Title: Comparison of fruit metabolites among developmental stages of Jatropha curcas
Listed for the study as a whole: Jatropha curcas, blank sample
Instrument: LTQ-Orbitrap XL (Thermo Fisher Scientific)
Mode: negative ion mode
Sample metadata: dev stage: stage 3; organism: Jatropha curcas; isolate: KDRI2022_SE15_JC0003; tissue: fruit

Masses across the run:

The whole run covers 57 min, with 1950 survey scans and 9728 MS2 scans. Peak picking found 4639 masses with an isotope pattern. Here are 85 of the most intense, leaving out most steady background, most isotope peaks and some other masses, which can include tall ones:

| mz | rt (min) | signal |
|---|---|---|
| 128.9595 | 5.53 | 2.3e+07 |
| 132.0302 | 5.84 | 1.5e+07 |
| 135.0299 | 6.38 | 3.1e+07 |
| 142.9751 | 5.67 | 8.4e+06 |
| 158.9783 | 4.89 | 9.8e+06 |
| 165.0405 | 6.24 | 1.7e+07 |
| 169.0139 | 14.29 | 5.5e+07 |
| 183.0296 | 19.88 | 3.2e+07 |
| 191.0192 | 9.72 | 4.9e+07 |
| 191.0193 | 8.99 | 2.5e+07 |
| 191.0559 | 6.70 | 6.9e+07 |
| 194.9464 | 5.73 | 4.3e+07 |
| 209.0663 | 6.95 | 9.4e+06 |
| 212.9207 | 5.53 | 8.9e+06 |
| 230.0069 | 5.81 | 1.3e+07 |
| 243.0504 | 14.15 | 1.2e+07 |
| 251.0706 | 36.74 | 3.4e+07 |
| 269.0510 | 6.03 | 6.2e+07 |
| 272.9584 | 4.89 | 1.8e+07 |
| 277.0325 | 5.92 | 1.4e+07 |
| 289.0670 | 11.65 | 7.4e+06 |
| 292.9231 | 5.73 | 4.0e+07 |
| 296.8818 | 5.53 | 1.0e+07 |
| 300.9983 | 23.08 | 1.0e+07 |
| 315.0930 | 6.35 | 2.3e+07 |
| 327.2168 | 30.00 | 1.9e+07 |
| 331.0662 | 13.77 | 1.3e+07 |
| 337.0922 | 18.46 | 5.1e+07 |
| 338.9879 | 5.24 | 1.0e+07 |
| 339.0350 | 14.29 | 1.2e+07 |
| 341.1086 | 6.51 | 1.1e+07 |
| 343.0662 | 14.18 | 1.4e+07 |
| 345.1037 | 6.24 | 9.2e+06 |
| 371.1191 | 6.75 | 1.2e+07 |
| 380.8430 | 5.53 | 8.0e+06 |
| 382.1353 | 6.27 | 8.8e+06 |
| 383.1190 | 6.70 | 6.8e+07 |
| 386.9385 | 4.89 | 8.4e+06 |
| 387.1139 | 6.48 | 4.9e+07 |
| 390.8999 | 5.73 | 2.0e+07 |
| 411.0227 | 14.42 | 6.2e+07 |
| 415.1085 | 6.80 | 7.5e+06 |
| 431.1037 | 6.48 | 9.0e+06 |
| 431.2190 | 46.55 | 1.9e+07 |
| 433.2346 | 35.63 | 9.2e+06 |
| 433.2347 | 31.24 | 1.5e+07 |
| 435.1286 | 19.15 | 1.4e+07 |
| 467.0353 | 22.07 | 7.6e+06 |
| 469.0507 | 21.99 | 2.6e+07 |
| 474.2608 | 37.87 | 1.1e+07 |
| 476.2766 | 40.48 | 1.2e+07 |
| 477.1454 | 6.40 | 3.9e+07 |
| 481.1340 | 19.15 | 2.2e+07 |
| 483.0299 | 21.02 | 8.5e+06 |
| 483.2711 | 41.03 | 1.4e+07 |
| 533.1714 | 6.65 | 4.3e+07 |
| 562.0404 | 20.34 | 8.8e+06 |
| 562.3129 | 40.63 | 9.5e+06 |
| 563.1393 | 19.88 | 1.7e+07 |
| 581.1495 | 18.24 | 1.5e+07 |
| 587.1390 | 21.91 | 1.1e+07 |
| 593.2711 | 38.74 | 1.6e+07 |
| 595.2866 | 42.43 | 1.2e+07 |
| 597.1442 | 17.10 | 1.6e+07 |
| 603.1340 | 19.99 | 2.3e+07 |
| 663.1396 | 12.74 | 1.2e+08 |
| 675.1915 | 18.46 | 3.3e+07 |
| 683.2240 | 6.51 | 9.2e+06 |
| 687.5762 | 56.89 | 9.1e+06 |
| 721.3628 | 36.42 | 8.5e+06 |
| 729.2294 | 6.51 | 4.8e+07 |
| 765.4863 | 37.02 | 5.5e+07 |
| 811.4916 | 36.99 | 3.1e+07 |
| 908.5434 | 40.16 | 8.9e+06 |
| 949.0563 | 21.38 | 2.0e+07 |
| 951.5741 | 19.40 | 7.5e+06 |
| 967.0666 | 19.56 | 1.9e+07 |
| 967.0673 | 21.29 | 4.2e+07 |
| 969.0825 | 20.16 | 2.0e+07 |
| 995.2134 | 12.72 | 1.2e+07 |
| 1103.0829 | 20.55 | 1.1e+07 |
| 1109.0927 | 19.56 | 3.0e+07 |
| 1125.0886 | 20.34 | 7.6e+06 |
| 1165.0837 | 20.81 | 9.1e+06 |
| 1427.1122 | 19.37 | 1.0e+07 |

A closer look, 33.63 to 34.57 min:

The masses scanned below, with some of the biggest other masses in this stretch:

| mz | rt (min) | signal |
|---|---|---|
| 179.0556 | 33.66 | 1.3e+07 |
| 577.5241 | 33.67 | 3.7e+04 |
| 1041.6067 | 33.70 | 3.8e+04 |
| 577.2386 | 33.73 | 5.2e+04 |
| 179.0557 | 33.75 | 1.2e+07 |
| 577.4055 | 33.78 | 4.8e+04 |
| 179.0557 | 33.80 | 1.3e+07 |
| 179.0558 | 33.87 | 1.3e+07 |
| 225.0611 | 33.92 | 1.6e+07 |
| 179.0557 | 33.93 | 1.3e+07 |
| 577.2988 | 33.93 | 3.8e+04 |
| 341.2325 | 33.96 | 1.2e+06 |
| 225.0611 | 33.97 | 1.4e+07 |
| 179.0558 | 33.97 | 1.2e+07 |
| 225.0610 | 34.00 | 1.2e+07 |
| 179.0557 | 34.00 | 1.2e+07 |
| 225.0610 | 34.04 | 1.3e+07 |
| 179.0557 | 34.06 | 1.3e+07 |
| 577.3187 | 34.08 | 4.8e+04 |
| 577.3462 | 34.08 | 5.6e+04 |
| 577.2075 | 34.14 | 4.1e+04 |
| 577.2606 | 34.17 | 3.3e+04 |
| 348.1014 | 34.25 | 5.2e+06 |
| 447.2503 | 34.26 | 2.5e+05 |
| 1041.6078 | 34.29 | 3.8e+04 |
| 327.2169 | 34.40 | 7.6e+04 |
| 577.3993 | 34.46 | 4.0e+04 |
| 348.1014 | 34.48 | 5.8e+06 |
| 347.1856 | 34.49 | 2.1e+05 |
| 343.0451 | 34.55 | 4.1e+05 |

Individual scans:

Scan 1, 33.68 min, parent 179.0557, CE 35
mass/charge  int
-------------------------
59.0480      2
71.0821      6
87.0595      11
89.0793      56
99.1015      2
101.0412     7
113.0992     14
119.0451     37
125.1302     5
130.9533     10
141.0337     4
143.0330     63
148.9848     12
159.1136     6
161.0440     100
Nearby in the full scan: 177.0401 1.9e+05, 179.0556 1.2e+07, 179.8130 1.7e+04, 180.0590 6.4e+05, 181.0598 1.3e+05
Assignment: Ion formula probably C6H11O6-. Another ion of the same compound would help confirm this.

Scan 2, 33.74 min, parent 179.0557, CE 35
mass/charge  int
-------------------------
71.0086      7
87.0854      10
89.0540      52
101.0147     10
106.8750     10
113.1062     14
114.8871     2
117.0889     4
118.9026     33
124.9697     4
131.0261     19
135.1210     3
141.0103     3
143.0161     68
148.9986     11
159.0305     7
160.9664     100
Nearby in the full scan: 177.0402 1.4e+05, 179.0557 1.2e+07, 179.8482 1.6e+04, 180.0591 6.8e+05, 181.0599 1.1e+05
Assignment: Ion formula probably C6H11O6-. Another ion of the same compound would help confirm this. Some main peaks are unassigned, so the spectrum may be mixed.

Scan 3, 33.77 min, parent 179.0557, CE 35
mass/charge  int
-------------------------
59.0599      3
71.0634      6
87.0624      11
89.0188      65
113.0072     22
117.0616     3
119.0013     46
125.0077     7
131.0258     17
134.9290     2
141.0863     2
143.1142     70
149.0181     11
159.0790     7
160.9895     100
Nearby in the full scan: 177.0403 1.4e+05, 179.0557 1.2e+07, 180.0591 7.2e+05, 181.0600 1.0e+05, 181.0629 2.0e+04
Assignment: Ion formula probably C6H11O6-. Another ion of the same compound would help confirm this. Some main peaks are unassigned, so the spectrum may be mixed.

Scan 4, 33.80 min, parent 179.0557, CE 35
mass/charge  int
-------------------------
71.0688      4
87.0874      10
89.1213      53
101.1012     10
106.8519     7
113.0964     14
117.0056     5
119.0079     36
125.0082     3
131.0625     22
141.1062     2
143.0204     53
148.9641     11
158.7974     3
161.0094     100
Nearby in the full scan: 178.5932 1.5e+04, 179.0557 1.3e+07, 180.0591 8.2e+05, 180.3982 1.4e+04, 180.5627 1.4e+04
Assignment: Ion formula probably C6H11O6-. Another ion of the same compound would help confirm this. Some main peaks are unassigned, so the spectrum may be mixed.

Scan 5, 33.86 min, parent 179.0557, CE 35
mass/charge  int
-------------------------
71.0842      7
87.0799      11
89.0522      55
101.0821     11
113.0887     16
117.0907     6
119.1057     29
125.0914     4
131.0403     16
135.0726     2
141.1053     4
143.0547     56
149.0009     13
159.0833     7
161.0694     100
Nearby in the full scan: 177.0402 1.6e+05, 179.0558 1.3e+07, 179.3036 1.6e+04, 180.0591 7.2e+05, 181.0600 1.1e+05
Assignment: Ion formula probably C6H11O6-. Another ion of the same compound would help confirm this. Some main peaks are unassigned, so the spectrum may be mixed.

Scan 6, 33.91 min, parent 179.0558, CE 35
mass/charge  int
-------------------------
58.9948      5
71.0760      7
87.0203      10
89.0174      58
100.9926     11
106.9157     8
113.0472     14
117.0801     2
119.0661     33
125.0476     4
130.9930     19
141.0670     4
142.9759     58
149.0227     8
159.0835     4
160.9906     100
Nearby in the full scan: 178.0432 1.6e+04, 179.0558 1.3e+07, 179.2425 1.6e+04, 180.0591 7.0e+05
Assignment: Ion formula probably C6H11O6-. Another ion of the same compound would help confirm this. Some main peaks are unassigned, so the spectrum may be mixed.

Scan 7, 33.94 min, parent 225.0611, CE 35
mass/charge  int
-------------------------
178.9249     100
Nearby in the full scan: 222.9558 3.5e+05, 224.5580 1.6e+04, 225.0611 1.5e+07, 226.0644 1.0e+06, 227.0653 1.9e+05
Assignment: Ion formula probably C7H13O8-. A better scan would help confirm this. Some main peaks are unassigned, so the spectrum may be mixed.

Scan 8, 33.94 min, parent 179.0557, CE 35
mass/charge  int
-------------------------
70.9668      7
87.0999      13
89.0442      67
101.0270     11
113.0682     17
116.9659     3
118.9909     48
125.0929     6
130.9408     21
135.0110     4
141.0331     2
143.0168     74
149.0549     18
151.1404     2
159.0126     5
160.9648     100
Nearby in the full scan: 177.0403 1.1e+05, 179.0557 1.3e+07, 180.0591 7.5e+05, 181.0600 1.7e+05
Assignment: Ion formula probably C6H11O6-. Another ion of the same compound would help confirm this. Some main peaks are unassigned, so the spectrum may be mixed.

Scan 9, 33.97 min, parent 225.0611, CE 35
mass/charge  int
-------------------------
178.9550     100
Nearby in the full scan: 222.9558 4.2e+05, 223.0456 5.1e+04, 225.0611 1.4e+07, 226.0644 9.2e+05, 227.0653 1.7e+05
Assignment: Ion formula probably C7H13O8-. A better scan would help confirm this. Some main peaks are unassigned, so the spectrum may be mixed.

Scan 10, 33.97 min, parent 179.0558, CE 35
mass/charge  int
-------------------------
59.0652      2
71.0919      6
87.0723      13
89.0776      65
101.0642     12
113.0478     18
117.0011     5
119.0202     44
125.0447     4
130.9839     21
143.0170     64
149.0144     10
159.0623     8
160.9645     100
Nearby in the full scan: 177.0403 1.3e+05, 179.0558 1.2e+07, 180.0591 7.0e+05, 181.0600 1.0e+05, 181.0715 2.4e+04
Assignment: Ion formula probably C6H11O6-. Another ion of the same compound would help confirm this. Some main peaks are unassigned, so the spectrum may be mixed.

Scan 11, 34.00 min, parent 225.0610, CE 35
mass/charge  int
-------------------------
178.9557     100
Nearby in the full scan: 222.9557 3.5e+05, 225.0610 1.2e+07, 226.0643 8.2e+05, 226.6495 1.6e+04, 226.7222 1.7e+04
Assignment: Ion formula probably C7H13O8-. A better scan would help confirm this. Some main peaks are unassigned, so the spectrum may be mixed.

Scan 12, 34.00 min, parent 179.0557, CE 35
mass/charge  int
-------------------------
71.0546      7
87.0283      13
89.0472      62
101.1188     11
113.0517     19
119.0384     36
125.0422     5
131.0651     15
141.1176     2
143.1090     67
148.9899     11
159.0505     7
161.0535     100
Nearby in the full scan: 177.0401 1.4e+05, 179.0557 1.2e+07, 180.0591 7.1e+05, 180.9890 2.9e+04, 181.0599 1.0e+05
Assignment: Ion formula probably C6H11O6-. Another ion of the same compound would help confirm this. Some main peaks are unassigned, so the spectrum may be mixed.

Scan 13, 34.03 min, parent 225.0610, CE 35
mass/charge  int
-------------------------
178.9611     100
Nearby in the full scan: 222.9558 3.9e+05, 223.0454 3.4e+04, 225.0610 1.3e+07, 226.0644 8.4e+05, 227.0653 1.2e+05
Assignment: Ion formula probably C7H13O8-. A better scan would help confirm this. Some main peaks are unassigned, so the spectrum may be mixed.

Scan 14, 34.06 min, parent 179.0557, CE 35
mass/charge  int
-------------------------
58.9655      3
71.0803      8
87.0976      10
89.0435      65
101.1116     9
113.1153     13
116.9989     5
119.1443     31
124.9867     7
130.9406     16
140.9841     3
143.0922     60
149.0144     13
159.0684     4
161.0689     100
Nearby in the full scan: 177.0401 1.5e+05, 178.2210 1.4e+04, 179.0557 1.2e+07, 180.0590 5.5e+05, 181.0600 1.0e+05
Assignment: Ion formula probably C6H11O6-. Another ion of the same compound would help confirm this. Some main peaks are unassigned, so the spectrum may be mixed.

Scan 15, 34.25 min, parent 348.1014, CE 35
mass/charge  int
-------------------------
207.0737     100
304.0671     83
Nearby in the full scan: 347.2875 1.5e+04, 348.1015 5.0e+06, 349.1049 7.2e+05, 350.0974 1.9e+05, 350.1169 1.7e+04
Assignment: Tentatively Ampicillin, CC1(C)SC2C(NC(=O)C(N)c3ccccc3)C(=O)N2C1C(=O)O or a related isomer (C16H19N3O4S, [M-H]-). A better scan would help confirm this.
Peaks:
- 304.0671: C15H14NO4S- (CH4N2 lost)

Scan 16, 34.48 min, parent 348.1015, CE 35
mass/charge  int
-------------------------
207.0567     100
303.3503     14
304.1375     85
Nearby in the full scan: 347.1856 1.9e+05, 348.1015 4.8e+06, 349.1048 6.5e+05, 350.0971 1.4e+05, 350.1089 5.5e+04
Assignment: Tentatively Ampicillin, CC1(C)SC2C(NC(=O)C(N)c3ccccc3)C(=O)N2C1C(=O)O or a related isomer (C16H19N3O4S, [M-H]-).
Peaks:
- 207.0567: C13H7N2O-
Structure candidates for C16H19N3O4S [M-H]-, most likely first:
- 0.40 Ampicillin, CC1(C)SC2C(NC(=O)C(N)c3ccccc3)C(=O)N2C1C(=O)O
- 0.60 none of these

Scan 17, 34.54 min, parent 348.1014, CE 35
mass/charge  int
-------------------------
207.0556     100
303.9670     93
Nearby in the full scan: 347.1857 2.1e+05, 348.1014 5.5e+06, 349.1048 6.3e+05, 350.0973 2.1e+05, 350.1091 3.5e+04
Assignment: Tentatively Ampicillin, CC1(C)SC2C(NC(=O)C(N)c3ccccc3)C(=O)N2C1C(=O)O or a related isomer (C16H19N3O4S, [M-H]-).
Peaks:
- 207.0556: C13H7N2O-
Structure candidates for C16H19N3O4S [M-H]-, most likely first:
- 0.49 Ampicillin, CC1(C)SC2C(NC(=O)C(N)c3ccccc3)C(=O)N2C1C(=O)O
- 0.51 none of these

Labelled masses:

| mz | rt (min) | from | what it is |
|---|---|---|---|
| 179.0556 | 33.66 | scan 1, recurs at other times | tentatively C6H11O6- (perhaps background, or a peak's tail) |
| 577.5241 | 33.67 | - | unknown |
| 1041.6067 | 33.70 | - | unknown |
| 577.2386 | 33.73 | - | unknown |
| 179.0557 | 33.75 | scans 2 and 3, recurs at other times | tentatively C6H11O6- (the spectrum may be mixed) (perhaps background, or a peak's tail) |
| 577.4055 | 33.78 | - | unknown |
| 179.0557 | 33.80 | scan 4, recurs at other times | tentatively C6H11O6- (the spectrum may be mixed) (perhaps background, or a peak's tail) |
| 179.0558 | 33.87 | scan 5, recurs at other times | tentatively C6H11O6- (the spectrum may be mixed) (perhaps background, or a peak's tail) |
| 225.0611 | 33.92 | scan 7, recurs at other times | tentatively C7H13O8- (the spectrum may be mixed) (perhaps background, or a peak's tail) |
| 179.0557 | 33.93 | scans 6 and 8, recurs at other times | tentatively C6H11O6- (the spectrum may be mixed) (perhaps background, or a peak's tail) |
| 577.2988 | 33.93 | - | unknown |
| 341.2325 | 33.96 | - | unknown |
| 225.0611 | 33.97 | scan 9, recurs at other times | tentatively C7H13O8- (the spectrum may be mixed) (perhaps background, or a peak's tail) |
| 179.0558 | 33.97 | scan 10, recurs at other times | tentatively C6H11O6- (the spectrum may be mixed) (perhaps background, or a peak's tail) |
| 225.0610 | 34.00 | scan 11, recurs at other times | tentatively C7H13O8- (the spectrum may be mixed) (perhaps background, or a peak's tail) |
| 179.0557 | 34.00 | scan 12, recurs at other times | tentatively C6H11O6- (the spectrum may be mixed) (perhaps background, or a peak's tail) |
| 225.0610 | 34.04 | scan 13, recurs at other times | tentatively C7H13O8- (the spectrum may be mixed) (perhaps background, or a peak's tail) |
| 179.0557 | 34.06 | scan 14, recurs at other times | tentatively C6H11O6- (the spectrum may be mixed) (perhaps background, or a peak's tail) |
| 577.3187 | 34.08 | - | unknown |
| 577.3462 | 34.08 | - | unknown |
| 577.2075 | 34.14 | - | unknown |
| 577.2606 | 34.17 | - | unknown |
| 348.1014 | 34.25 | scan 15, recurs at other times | tentatively Ampicillin or an isomer, C16H19N3O4S [M-H]- (perhaps background, or a peak's tail) |
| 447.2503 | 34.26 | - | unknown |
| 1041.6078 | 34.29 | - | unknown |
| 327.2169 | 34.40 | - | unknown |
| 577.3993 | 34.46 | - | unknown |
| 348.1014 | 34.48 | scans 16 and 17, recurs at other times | tentatively Ampicillin or an isomer, C16H19N3O4S [M-H]- (perhaps background, or a peak's tail) |
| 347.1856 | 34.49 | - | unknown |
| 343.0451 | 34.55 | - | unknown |